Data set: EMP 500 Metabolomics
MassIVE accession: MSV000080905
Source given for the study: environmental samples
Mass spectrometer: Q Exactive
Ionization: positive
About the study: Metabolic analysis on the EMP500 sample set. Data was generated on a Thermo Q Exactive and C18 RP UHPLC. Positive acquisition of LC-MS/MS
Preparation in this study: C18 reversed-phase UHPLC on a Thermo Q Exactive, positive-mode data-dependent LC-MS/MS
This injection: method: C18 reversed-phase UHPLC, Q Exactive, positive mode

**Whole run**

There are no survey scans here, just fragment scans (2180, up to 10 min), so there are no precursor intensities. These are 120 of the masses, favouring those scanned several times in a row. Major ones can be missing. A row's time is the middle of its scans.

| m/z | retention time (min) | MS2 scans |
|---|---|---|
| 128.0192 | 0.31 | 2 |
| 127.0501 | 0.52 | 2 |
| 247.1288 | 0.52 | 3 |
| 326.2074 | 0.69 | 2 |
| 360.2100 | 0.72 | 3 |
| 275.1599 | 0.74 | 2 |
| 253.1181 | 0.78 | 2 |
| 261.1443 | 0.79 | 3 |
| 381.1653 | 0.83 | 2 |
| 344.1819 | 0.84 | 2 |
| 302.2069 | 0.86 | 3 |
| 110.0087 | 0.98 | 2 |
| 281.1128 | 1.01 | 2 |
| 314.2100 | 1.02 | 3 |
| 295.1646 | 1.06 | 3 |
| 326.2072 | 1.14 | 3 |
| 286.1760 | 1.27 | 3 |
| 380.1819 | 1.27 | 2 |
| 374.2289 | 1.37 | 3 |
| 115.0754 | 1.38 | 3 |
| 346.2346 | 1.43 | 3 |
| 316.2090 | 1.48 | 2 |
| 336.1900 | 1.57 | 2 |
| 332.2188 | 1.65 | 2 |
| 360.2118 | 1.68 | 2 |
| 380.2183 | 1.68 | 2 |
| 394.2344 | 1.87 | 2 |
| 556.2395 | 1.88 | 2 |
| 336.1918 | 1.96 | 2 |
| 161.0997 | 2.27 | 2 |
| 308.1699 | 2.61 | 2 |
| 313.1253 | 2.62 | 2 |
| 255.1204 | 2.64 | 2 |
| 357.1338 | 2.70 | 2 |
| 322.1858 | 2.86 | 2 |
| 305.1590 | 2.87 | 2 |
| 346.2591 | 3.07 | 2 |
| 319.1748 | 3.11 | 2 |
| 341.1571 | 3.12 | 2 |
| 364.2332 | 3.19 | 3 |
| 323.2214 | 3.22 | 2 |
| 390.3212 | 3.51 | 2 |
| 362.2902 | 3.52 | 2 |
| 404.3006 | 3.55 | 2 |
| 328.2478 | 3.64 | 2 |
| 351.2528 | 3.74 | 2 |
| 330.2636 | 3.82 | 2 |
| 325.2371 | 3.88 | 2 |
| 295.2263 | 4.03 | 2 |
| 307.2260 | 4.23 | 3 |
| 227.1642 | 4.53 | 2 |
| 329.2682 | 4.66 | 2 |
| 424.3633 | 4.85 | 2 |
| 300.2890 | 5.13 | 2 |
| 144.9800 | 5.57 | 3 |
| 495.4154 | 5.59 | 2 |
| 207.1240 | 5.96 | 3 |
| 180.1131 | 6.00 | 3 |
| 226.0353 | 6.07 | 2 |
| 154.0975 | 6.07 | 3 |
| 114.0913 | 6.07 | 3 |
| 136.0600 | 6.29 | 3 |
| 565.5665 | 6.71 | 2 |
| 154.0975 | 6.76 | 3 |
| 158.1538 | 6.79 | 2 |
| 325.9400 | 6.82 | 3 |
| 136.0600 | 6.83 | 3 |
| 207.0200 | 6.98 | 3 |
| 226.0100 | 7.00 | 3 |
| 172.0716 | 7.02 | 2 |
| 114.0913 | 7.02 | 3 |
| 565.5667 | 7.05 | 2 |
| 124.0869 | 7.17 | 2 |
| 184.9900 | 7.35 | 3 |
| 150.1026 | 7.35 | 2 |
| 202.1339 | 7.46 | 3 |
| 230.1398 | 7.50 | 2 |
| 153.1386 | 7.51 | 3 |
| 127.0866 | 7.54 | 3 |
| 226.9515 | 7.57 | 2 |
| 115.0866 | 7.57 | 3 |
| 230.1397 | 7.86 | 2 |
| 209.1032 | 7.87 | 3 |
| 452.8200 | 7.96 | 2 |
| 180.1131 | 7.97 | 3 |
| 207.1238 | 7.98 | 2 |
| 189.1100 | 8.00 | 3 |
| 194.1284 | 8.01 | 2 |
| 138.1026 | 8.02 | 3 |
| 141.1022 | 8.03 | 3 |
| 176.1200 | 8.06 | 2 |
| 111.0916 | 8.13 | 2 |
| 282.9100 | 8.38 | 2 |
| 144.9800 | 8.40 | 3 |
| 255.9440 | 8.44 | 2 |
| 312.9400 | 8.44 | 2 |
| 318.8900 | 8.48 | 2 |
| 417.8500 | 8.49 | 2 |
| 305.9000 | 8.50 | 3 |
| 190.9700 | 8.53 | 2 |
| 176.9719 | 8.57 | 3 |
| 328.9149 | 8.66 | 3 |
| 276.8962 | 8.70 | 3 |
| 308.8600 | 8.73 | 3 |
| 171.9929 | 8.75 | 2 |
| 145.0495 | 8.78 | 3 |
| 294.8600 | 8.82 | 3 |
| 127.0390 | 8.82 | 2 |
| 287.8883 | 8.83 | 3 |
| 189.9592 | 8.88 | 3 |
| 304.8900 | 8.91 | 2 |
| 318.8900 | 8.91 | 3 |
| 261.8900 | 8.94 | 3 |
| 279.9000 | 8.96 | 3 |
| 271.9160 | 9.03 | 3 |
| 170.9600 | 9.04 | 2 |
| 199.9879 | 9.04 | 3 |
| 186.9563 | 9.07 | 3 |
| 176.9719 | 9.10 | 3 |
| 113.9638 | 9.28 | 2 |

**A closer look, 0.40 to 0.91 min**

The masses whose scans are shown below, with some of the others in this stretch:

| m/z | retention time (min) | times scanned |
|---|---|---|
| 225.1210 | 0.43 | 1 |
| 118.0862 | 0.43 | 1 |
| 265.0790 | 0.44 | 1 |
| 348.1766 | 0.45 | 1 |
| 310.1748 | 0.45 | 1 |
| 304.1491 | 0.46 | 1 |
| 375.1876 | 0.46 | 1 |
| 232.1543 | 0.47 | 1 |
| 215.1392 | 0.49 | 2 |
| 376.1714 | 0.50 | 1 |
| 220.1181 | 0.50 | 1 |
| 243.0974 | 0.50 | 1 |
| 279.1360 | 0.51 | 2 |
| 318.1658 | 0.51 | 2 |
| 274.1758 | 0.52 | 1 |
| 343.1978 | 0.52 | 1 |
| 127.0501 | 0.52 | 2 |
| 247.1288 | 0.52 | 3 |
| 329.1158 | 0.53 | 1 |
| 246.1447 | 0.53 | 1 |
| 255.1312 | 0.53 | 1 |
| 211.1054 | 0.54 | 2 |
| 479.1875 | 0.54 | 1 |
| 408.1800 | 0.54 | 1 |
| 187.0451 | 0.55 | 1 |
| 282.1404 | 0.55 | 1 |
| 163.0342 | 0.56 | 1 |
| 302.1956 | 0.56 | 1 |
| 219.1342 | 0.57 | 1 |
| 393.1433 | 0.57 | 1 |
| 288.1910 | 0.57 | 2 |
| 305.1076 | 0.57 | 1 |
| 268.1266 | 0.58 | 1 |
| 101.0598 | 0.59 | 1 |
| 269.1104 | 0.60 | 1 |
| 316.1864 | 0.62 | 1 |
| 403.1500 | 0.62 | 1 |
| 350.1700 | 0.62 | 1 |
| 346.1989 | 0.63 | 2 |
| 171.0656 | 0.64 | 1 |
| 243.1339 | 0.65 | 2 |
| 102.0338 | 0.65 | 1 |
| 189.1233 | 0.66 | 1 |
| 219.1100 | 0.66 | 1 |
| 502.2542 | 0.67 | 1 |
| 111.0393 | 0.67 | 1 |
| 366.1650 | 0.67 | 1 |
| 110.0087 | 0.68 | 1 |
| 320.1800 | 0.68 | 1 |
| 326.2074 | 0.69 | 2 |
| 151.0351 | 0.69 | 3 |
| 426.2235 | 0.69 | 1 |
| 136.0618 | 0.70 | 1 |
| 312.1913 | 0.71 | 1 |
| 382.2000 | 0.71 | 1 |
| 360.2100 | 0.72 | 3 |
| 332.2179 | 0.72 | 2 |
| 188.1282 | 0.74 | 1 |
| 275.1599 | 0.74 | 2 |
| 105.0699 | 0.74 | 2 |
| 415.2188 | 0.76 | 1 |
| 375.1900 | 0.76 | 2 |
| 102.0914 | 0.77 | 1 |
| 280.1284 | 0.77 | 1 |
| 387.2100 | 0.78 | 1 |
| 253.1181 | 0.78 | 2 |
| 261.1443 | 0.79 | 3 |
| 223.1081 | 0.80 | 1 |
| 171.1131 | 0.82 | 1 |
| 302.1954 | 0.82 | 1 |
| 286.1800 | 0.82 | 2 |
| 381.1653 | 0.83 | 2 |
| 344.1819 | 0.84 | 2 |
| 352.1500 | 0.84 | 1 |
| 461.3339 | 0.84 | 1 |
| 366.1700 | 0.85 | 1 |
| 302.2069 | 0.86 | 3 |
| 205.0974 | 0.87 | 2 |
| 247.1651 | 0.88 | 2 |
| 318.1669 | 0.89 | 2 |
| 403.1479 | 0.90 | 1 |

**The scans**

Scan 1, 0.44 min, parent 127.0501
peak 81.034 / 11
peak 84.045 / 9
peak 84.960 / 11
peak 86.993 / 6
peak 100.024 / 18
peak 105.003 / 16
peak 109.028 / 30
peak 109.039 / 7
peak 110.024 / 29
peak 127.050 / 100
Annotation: [M+H]+ of C5H6N2O2, probably Thymine, Cc1cnc(O)nc1O.

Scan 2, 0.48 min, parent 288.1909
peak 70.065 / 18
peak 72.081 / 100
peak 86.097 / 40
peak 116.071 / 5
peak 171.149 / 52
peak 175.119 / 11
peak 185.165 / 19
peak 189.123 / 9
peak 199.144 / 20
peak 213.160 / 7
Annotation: Likely formula C13H25N3O4 ([M+H]+, ion C13H26N3O4+).
Assigned peaks: 213.160 C11H21N2O2+ (loss of C2H5NO2); 199.144 C10H19N2O2+ (loss of C3H7NO2); 189.123 C8H17N2O3+ (loss of C5H9NO); 185.165 C10H21N2O+; 171.149 C9H19N2O+; 116.071 C5H10NO2+; 86.097 C5H12N+; 72.081 C4H10N+; 70.065 C4H8N+
Ranked candidates for C13H25N3O4 [M+H]+: Val-Val-Ala, CC(NC(=O)C(NC(=O)C(N)C(C)C)C(C)C)C(=O)O: 0.27; Val-Ala-Val, CC(NC(=O)C(N)C(C)C)C(=O)NC(C(=O)O)C(C)C: 0.07; not listed: 0.66

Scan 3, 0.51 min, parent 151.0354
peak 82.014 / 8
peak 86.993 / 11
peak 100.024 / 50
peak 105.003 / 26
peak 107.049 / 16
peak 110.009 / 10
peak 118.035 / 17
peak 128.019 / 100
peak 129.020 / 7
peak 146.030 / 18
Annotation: Reads as magnesium adduct ion (MgC5H7N2O2+).

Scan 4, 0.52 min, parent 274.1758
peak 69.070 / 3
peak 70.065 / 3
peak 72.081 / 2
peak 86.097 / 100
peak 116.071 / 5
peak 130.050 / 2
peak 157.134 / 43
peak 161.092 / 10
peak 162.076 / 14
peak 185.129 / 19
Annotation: Likely formula C12H23N3O4 ([M+H]+, ion C12H24N3O4+). Likely class: Polypeptides.
Assigned peaks: 185.129 C9H17N2O2+ (loss of C3H7NO2); 162.076 C6H12NO4+; 161.092 C6H13N2O3+; 157.134 C8H17N2O+; 116.071 C5H10NO2+; 86.097 C5H12N+
Ranked candidates for C12H23N3O4 [M+H]+: Ile-Ala-Ala, CCC(C)C(N)C(=O)NC(C)C(=O)NC(C)C(=O)O: 0.15; Leu-Ala-Ala, CC(C)CC(N)C(=O)NC(C)C(=O)NC(C)C(=O)O: 0.11; not listed: 0.74

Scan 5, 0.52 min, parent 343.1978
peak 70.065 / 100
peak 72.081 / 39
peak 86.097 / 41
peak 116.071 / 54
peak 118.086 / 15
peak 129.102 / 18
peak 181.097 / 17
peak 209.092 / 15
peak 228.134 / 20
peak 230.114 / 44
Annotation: Tentatively Leu-Asn-Pro, CC(C)CC(N)C(=O)NC(CC(N)=O)C(=O)N1CCCC1C(=O)O or a related isomer (C15H26N4O5, [M+H]+).
Assigned peaks: 230.114 C9H16N3O4+; 228.134 C10H18N3O3+; 209.092 C10H13N2O3+; 181.097 C9H13N2O2+; 129.102 C6H13N2O+; 118.086 C5H12NO2+; 116.071 C5H10NO2+; 86.097 C5H12N+; 72.081 C4H10N+; 70.065 C4H8N+
Ranked candidates for C15H26N4O5 [M+H]+: Leu-Asn-Pro, CC(C)CC(N)C(=O)NC(CC(N)=O)C(=O)N1CCCC1C(=O)O: 0.12; Ile-Asn-Pro, CCC(C)C(N)C(=O)NC(CC(N)=O)C(=O)N1CCCC1C(=O)O: 0.06; not listed: 0.82

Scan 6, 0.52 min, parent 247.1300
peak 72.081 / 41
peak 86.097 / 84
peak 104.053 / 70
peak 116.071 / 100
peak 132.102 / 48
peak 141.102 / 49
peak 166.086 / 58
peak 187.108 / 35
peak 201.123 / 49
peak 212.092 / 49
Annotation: Tentatively Asp-Ile, CCC(C)C(NC(=O)C(N)CC(=O)O)C(=O)O or a related isomer (C10H18N2O5, [M+H]+).
Assigned peaks: 212.092 C10H14NO4+ (loss of H2O + NH3); 201.123 C9H17N2O3+ (loss of CH2O2); 187.108 C8H15N2O3+ (loss of C2H4O2); 166.086 C9H12NO2+; 141.102 C7H13N2O+; 132.102 C6H14NO2+; 116.071 C5H10NO2+; 86.097 C5H12N+; 72.081 C4H10N+

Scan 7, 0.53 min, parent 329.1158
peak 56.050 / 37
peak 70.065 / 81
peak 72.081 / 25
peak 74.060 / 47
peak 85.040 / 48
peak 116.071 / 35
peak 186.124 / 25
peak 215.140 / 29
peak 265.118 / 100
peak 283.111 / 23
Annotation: Losses from the precursor: CH2O2 to 283.111. Formula candidates: C14H21N2O5S+, score 0.60. The first would be C14H20N2O5S as [M+H]+. Assuming C14H21N2O5S+: fragment formulas: 283.111 C13H19N2O3S+, 265.118 C13H17N2O4+, 215.140 C10H19N2O3+, 116.071 C5H10NO2+, 85.040 C3H5N2O+, 74.060 C3H8NO+, 72.081 C4H10N+, 70.065 C4H8N+, 56.050 C3H6N+. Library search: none.

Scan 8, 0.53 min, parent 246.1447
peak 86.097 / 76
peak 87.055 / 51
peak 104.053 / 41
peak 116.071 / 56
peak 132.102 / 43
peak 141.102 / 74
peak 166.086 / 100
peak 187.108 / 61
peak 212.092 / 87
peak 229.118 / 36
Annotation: Likely formula C10H19N3O4 ([M+H]+, ion C10H20N3O4+).
Assigned peaks: 229.118 C10H17N2O4+ (loss of NH3); 187.108 C8H15N2O3+ (loss of C2H5NO); 166.086 C9H12NO2+; 141.102 C7H13N2O+; 132.102 C6H14NO2+; 116.071 C5H10NO2+; 87.055 C3H7N2O+; 86.097 C5H12N+
Ranked candidates for C10H19N3O4 [M+H]+: Asparaginyl-Isoleucine, CCC(C)C(NC(=O)C(N)CC(N)=O)C(=O)O: 0.18; Asn-Leu, CC(C)CC(NC(=O)C(N)CC(N)=O)C(=O)O: 0.04; not listed: 0.78

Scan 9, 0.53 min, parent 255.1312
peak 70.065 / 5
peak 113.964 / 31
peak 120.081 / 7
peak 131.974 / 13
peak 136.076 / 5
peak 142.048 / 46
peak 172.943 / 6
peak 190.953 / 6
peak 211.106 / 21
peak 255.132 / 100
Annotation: Likely formula C10H20N2O4 ([M+Na]+, ion C10H20N2NaO4+). Likely class: Carboxylic acids and derivatives.
Assigned peaks: 255.132 C10H20N2NaO4+ precursor; 211.106 C8H16N2NaO3+ (loss of C2H4O); 142.048 C4H9NNaO3+; 136.076 C8H10NO+; 120.081 C8H10N+; 70.065 C4H8N+

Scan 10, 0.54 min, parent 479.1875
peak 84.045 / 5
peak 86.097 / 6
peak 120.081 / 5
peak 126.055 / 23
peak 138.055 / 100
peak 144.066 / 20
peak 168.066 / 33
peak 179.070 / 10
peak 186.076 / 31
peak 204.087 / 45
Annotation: [M+H-H2O]+ of C19H32N2O13; probably (NAG)(NAM)-None, CC(=O)NC1C(OC2C(CO)OC(O)C(NC(C)=O)C2OC(C)C(=O)O)OC(CO)C(O)C1O or a near isomer. Likely class: Organooxygen compounds.
Assigned peaks: 204.087 C8H14NO5+; 186.076 C8H12NO4+; 179.070 C10H11O3+; 168.066 C8H10NO3+; 144.066 C6H10NO3+; 138.055 C7H8NO2+; 126.055 C6H8NO2+; 120.081 C8H10N+; 86.097 C5H12N+; 84.045 C4H6NO+
Ranked candidates: (NAG)(NAM)-None, CC(=O)NC1C(OC2C(CO)OC(O)C(NC(C)=O)C2OC(C)C(=O)O)OC(CO)C(O)C1O as [M+H-H2O]+: 0.48; (NAG)(anNAM)-None, CC(=O)NC1C(OC2C3COC(O3)C(NC(C)=O)C2OC(C)C(=O)O)OC(CO)C(O)C1O as [M+H]+: 0.07; beta-MurNAc-(1->4)-GlcpNAc, CC(=O)NC1C(O)OC(CO)C(OC2OC(CO)C(O)C(OC(C)C(=O)O)C2NC(C)=O)C1O as [M+H-H2O]+: 0.07; CC(=O)NC1C(OC(=O)C(C)OC2C(O)C(CO)OC(O)C2NC(C)=O)OC(CO)C(O)C1O as [M+H-H2O]+: 0.03; not listed: 0.35

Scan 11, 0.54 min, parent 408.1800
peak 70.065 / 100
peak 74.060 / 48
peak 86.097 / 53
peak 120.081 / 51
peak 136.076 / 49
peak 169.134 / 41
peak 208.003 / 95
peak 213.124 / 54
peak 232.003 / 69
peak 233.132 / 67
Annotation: Low-mass fragments fit 120.081 C8H10N+, 86.097 C5H12N+, 74.060 C3H8NO+, 70.065 C4H8N+. Possible markers: 120.081 (phenylalanine immonium), 86.097 (leucine or isoleucine immonium), 70.065 (proline immonium). Formula candidates: C16H30N3O7S+, score 0.18. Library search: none.

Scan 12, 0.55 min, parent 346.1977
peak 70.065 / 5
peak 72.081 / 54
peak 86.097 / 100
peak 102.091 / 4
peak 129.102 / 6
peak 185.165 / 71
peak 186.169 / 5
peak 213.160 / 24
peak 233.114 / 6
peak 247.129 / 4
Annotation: Tentatively Leu-Asp-Val, CC(C)CC(N)C(=O)NC(CC(=O)O)C(=O)NC(C(=O)O)C(C)C or a related isomer (C15H27N3O6, [M+H]+). Likely class: Polypeptides.
Assigned peaks: 233.114 C9H17N2O5+; 213.160 C11H21N2O2+; 185.165 C10H21N2O+; 129.102 C6H13N2O+; 102.091 C5H12NO+; 86.097 C5H12N+; 72.081 C4H10N+; 70.065 C4H8N+

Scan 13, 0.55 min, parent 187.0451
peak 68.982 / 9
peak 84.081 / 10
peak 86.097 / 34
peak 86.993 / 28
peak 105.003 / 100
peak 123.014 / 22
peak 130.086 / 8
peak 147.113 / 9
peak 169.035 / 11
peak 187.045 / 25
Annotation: Losses from the precursor: H2O to 169.035. Formula: undetermined. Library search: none.

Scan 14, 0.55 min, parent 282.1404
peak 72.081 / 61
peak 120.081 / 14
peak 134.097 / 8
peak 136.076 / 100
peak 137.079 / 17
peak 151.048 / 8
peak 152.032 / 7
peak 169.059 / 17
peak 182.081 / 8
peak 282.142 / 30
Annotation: Low-mass fragments fit 72.081 C4H10N+. Formula: undetermined. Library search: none.

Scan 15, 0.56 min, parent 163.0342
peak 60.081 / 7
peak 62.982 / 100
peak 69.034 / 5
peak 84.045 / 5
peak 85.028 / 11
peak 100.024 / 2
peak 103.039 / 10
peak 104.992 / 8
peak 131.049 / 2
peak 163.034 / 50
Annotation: Reads as inorganic or metal-containing ion.

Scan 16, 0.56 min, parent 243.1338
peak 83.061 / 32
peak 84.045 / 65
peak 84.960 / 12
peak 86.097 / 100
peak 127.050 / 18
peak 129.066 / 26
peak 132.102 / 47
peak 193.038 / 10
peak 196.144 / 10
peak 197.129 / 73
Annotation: Composition C11H19N2O4+; not identified further.
Assigned peaks: 197.129 C10H17N2O2+ (loss of CH2O2); 132.102 C6H14NO2+; 129.066 C5H9N2O2+; 127.050 C5H7N2O2+; 86.097 C5H12N+; 84.045 C4H6NO+; 83.061 C4H7N2+

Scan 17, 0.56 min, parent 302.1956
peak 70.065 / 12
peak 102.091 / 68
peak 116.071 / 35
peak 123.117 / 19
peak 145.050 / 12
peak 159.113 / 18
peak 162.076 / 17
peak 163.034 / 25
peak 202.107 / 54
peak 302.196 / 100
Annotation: Tentatively CC1(C)CC(O)CC(C)(C)N1CCOC(=O)CCC(=O)O or a related isomer (C15H27NO5, [M+H]+).
Assigned peaks: 302.196 C15H28NO5+ precursor; 202.107 C9H16NO4+; 162.076 C6H12NO4+; 145.050 C6H9O4+; 123.117 C9H15+; 116.071 C5H10NO2+; 102.091 C5H12NO+; 70.065 C4H8N+
Ranked candidates for C15H27NO5 [M+H]+: CC1(C)CC(O)CC(C)(C)N1CCOC(=O)CCC(=O)O: 0.35; CC1(C)CC(OC(=O)CCC(=O)O)CC(C)(C)N1CCO: 0.05; CC1(C)CC(O)CC(C)(C)N1CCOC(=O)CCOC=O: 0.03; not listed: 0.57

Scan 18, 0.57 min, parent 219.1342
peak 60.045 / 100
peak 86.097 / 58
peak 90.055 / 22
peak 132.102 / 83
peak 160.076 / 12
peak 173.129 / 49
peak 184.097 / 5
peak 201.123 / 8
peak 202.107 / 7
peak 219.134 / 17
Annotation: [M+H]+, C9H18N2O4, CC(C)CC(NC(=O)C(N)CO)C(=O)O, Serylleucine [level 2] Regioisomers cannot be ruled out by MS2.
Assigned peaks: 219.134 C9H19N2O4+ precursor; 202.107 C9H16NO4+ (loss of NH3); 201.123 C9H17N2O3+ (loss of H2O); 184.097 C9H14NO3+ (loss of H2O + NH3); 173.129 C8H17N2O2+ (loss of CH2O2); 132.102 C6H14NO2+ (loss of C3H5NO2); 90.055 C3H8NO2+; 86.097 C5H12N+; 60.045 C2H6NO+

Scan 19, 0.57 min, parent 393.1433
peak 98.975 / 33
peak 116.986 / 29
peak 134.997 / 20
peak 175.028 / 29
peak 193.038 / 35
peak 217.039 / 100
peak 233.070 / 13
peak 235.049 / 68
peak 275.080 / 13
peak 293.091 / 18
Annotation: Reads as calcium adduct ion (CaC15H29O9+).

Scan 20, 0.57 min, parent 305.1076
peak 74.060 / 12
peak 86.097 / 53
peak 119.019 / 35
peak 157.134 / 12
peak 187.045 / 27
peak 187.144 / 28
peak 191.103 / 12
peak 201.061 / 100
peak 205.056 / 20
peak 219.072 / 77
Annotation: Low-mass fragments fit 86.097 C5H12N+, 74.060 C3H8NO+. Possible markers: 86.097 (leucine or isoleucine immonium). Formula candidates: C12H22N2O3PS+, score 0.12. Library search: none.

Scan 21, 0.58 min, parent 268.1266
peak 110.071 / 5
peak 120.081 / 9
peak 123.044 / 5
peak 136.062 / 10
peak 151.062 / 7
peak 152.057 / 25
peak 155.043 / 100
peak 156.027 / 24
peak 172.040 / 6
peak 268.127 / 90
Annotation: Elutes with scan 8, and together they fit one molecule, C10H19N3O4, as [M+H]+ there and [M+Na]+ here. The ion is then C10H19N3NaO4+.
Assigned peaks: 268.127 C10H19N3NaO4+ precursor; 156.027 C4H7NNaO4+; 155.043 C4H8N2NaO3+; 123.044 C7H7O2+; 120.081 C8H10N+; 110.071 C5H8N3+

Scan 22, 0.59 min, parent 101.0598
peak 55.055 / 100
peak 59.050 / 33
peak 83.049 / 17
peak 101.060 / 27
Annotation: Composition C5H9O2+; not identified further. Likely class: Lactones. Possibly formed in the source.
Assigned peaks: 101.060 C5H9O2+ precursor; 83.049 C5H7O+ (loss of H2O); 59.050 C3H7O+ (loss of C2H2O); 55.055 C4H7+ (loss of CH2O2)

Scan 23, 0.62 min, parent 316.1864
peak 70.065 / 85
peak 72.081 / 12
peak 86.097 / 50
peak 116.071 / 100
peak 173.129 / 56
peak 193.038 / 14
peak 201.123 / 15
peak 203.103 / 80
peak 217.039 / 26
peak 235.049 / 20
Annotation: Likely formula C14H25N3O5 ([M+H]+, ion C14H26N3O5+).
Assigned peaks: 203.103 C8H15N2O4+; 201.123 C9H17N2O3+; 173.129 C8H17N2O2+; 116.071 C5H10NO2+; 86.097 C5H12N+; 72.081 C4H10N+; 70.065 C4H8N+

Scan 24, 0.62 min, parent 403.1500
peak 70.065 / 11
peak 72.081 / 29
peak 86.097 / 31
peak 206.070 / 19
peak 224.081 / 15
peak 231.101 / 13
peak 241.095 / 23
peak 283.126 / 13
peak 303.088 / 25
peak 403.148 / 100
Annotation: Low-mass fragments fit 86.097 C5H12N+, 72.081 C4H10N+, 70.065 C4H8N+. Possible markers: 86.097 (leucine or isoleucine immonium), 70.065 (proline immonium). Formula: undetermined. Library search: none.

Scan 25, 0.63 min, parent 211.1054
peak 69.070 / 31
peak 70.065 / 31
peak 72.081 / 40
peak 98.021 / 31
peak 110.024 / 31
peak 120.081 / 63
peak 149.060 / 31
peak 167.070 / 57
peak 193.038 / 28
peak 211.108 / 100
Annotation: Low-mass fragments fit 72.081 C4H10N+, 70.065 C4H8N+, 69.070 C5H9+. Possible markers: 70.065 (proline immonium). Formula: undetermined. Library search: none.

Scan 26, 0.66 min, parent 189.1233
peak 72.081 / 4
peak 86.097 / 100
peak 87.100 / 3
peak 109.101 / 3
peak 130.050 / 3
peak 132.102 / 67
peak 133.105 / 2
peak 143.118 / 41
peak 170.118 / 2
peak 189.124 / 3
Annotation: Likely formula C8H16N2O3 ([M+H]+, ion C8H17N2O3+).
Assigned peaks: 189.124 C8H17N2O3+ precursor; 143.118 C7H15N2O+ (loss of CH2O2); 132.102 C6H14NO2+ (loss of C2H3NO); 86.097 C5H12N+
Ranked candidates for C8H16N2O3 [M+H]+: Gly-Ile, CCC(C)C(NC(=O)CN)C(=O)O: 0.15; Gly-Leu, CC(C)CC(NC(=O)CN)C(=O)O: 0.12; not listed: 0.73

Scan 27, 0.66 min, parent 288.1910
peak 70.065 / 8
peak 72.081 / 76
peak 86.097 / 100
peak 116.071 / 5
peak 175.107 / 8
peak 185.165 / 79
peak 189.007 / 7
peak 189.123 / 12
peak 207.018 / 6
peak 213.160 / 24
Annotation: Likely formula C13H25N3O4 ([M+H]+, ion C13H26N3O4+).
Assigned peaks: 213.160 C11H21N2O2+ (loss of C2H5NO2); 189.123 C8H17N2O3+ (loss of C5H9NO); 185.165 C10H21N2O+; 175.107 C7H15N2O3+; 116.071 C5H10NO2+; 86.097 C5H12N+; 72.081 C4H10N+; 70.065 C4H8N+
Ranked candidates for C13H25N3O4 [M+H]+: Ile-Val-Gly, CCC(C)C(N)C(=O)NC(C(=O)NCC(=O)O)C(C)C: 0.43; Val-Ile-Gly, CCC(C)C(NC(=O)C(N)C(C)C)C(=O)NCC(=O)O: 0.04; not listed: 0.53

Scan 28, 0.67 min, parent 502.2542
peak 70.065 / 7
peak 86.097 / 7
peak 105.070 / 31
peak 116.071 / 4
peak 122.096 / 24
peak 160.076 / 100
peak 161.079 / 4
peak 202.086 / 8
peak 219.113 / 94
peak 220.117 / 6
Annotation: Low-mass fragments fit 122.096 C8H12N+, 105.070 C8H9+, 86.097 C5H12N+, 70.065 C4H8N+. Formula candidates: C26H36N3O7+, score 0.24. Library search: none.

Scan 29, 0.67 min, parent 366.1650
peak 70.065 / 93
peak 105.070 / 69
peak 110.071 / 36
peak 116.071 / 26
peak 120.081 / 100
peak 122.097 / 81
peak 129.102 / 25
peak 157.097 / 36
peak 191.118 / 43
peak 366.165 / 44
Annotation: Likely formula C17H23N3O6 ([M+H]+, ion C17H24N3O6+).
Assigned peaks: 366.165 C17H24N3O6+ precursor; 191.118 C11H15N2O+; 157.097 C7H13N2O2+; 129.102 C6H13N2O+; 122.097 C8H12N+; 120.081 C8H10N+; 116.071 C5H10NO2+; 110.071 C5H8N3+; 105.070 C8H9+; 70.065 C4H8N+

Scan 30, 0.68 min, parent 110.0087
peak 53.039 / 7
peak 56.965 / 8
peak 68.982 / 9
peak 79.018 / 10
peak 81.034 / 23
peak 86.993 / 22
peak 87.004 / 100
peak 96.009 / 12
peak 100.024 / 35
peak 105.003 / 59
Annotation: Reads as magnesium adduct ion (MgC3H4NO2+).

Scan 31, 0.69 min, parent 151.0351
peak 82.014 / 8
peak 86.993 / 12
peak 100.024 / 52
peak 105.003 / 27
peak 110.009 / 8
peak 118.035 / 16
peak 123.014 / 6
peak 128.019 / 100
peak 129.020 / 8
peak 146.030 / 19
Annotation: Reads as magnesium adduct ion (MgC5H7N2O2+).

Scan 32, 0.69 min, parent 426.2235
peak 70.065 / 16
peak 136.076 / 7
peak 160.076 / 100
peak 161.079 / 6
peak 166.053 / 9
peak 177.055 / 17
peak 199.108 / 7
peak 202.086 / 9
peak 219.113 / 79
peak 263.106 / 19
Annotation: Low-mass fragments fit 70.065 C4H8N+. Possible markers: 70.065 (proline immonium). Formula candidates: C20H32N3O7+, score 0.23. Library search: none.

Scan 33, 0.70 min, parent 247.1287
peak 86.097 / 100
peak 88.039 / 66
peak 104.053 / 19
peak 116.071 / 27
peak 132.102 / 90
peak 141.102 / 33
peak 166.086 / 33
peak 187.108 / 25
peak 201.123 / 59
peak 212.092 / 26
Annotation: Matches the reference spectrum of aspartylleucine. Formula C10H18N2O5, ion [M+H]+, structure CC(C)CC(NC(=O)C(N)CC(=O)O)C(=O)O. Stereochemistry is not determined.
Assigned peaks: 212.092 C10H14NO4+ (loss of H2O + NH3); 201.123 C9H17N2O3+ (loss of CH2O2); 187.108 C8H15N2O3+ (loss of C2H4O2); 166.086 C9H12NO2+; 141.102 C7H13N2O+; 132.102 C6H14NO2+; 116.071 C5H10NO2+; 88.039 C3H6NO2+; 86.097 C5H12N+

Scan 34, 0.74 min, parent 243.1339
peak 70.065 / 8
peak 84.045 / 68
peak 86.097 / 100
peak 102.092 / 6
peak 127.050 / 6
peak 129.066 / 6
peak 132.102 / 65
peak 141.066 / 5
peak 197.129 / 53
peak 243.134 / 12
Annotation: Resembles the [M+H]+ spectrum of Pyroglutamylvaline (CC(C)C(NC(=O)C1CCC(=O)N1)C(=O)O, m/z 229.1183); the precursor differs by +CH2. (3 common, 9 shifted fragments) So [M+H]+ of C11H18N2O4. Probably one more CH2 (methylated form or homolog); the site is not known. The formula is firmer than the structure.
Assigned peaks: 243.134 C11H19N2O4+ precursor; 197.129 C10H17N2O2+ (loss of CH2O2); 132.102 C6H14NO2+; 129.066 C5H9N2O2+; 86.097 C5H12N+; 84.045 C4H6NO+; 70.065 C4H8N+

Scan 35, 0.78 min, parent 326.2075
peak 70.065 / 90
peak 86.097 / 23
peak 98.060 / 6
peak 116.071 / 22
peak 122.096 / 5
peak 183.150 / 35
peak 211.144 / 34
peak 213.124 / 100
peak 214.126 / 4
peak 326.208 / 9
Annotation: Tentatively Ile-Pro-Pro, CCC(C)C(N)C(=O)N1CCCC1C(=O)N1CCCC1C(=O)O or a related isomer (C16H27N3O4, [M+H]+).
Assigned peaks: 326.208 C16H28N3O4+ precursor; 213.124 C10H17N2O3+; 211.144 C11H19N2O2+; 183.150 C10H19N2O+; 122.096 C8H12N+; 116.071 C5H10NO2+; 98.060 C5H8NO+; 86.097 C5H12N+; 70.065 C4H8N+

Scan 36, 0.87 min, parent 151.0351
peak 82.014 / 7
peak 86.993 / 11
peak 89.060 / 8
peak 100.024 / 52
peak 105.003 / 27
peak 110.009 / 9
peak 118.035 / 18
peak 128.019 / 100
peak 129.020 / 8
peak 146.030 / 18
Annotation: Reads as magnesium adduct ion (MgC5H7N2O2+).

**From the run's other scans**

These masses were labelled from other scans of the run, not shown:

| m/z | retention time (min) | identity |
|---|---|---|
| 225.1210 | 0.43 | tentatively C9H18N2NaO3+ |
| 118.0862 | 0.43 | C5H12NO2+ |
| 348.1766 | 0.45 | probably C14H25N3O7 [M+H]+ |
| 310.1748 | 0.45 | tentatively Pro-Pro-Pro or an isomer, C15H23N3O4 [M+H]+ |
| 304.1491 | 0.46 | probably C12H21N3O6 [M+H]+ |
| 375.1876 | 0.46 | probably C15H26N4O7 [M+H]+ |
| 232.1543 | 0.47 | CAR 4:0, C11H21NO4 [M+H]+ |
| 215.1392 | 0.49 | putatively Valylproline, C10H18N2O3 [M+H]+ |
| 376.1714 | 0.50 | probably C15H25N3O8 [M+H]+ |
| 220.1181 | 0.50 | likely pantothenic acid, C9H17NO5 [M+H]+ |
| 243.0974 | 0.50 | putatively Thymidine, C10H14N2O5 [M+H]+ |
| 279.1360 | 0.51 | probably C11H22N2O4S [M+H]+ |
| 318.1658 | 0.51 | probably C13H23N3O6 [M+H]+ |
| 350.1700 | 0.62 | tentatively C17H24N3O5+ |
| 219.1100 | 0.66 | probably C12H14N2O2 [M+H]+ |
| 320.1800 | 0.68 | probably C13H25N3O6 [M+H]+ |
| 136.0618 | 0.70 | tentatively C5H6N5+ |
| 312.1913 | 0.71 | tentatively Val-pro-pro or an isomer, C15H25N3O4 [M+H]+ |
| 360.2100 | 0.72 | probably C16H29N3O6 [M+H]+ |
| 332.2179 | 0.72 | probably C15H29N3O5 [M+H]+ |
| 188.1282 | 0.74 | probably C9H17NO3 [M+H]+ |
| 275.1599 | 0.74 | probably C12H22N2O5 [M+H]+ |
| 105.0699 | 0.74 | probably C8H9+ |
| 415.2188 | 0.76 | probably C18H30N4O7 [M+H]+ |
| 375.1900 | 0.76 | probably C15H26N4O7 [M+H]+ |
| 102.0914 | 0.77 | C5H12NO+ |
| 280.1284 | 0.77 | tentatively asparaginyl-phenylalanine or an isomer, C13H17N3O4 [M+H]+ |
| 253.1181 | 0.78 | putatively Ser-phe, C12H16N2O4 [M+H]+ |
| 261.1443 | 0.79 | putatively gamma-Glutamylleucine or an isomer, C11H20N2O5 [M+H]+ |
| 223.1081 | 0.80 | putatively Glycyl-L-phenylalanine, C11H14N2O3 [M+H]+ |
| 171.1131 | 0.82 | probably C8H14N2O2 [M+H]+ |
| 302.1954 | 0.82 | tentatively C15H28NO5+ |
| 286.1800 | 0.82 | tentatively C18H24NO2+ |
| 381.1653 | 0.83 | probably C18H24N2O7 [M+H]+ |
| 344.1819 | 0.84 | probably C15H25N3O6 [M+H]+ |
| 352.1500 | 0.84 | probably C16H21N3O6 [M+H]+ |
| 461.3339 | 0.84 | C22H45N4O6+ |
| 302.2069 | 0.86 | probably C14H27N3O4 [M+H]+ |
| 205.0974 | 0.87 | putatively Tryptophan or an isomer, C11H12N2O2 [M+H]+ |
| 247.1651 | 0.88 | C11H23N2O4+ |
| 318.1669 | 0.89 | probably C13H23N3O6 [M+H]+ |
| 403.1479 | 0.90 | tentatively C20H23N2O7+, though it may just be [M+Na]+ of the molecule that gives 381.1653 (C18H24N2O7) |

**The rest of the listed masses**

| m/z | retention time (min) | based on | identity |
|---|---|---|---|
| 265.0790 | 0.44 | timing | probably [M+Na]+ of the molecule that gives 243.0974 (putatively Thymidine) |
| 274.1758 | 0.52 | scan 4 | probably C12H23N3O4 [M+H]+ |
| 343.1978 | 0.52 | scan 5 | tentatively Leu-Asn-Pro or an isomer, C15H26N4O5 [M+H]+ |
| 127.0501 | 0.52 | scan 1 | likely Thymine, C5H6N2O2 [M+H]+ |
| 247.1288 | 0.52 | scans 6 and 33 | putatively aspartylleucine or an isomer, C10H18N2O5 [M+H]+ |
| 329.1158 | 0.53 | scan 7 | unknown |
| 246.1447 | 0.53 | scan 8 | probably C10H19N3O4 [M+H]+ |
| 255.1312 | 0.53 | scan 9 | probably C10H20N2O4 [M+Na]+ |
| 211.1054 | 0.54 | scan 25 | unknown |
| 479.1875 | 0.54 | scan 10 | likely (NAG)(NAM)-None or an isomer, C19H32N2O13 [M+H-H2O]+ |
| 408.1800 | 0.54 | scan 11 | unknown |
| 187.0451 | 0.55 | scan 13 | unknown |
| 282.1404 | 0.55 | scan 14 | unknown |
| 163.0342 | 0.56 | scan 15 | probably an inorganic or metal-containing ion |
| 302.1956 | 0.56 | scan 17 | tentatively CC1(C)CC(O)CC(C)(C)N1CCOC(=O)CCC(=O)O or an isomer, C15H27NO5 [M+H]+, usually a lab contaminant |
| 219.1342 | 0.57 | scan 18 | putatively Serylleucine or an isomer, C9H18N2O4 [M+H]+ |
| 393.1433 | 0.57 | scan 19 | probably a calcium adduct ion |
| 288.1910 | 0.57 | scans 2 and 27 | probably C13H25N3O4 [M+H]+ |
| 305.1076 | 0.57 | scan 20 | unknown |
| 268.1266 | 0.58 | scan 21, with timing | probably [M+Na]+ of the molecule that gives 246.1447 (C10H19N3O4) |
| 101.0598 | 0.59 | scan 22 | C5H9O2+ |
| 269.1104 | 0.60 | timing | probably [M+Na]+ of the molecule that gives 247.1288 (putatively aspartylleucine or an isomer) |
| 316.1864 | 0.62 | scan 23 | probably C14H25N3O5 [M+H]+ |
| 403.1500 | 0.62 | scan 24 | unknown |
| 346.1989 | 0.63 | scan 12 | tentatively Leu-Asp-Val or an isomer, C15H27N3O6 [M+H]+ |
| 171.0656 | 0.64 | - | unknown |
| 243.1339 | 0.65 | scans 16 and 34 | probably C11H18N2O4 [M+H]+ |
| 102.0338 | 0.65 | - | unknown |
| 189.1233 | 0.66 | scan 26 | probably C8H16N2O3 [M+H]+ |
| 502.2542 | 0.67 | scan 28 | unknown |
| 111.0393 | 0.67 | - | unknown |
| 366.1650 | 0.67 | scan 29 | probably C17H23N3O6 [M+H]+ |
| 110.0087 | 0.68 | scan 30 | probably a magnesium adduct ion |
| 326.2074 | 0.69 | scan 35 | tentatively Ile-Pro-Pro or an isomer, C16H27N3O4 [M+H]+ |
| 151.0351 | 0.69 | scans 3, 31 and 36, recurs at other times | probably a magnesium adduct ion (perhaps background, or a peak's tail) |
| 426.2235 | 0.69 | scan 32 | unknown |
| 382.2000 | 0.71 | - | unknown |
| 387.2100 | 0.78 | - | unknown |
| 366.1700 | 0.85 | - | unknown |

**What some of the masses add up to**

- At 0.50 min, 2 masses probably come from one molecule, putatively Thymidine (C10H14N2O5): 243.0974 [M+H]+ and 265.0790 [M+Na]+.
- At 0.52 min, 2 masses probably come from one molecule, putatively aspartylleucine or an isomer (C10H18N2O5): 247.1288 [M+H]+ and 269.1104 [M+Na]+.
- At 0.53 min, 2 masses probably come from one molecule, C10H19N3O4: 246.1447 [M+H]+ and 268.1266 [M+Na]+.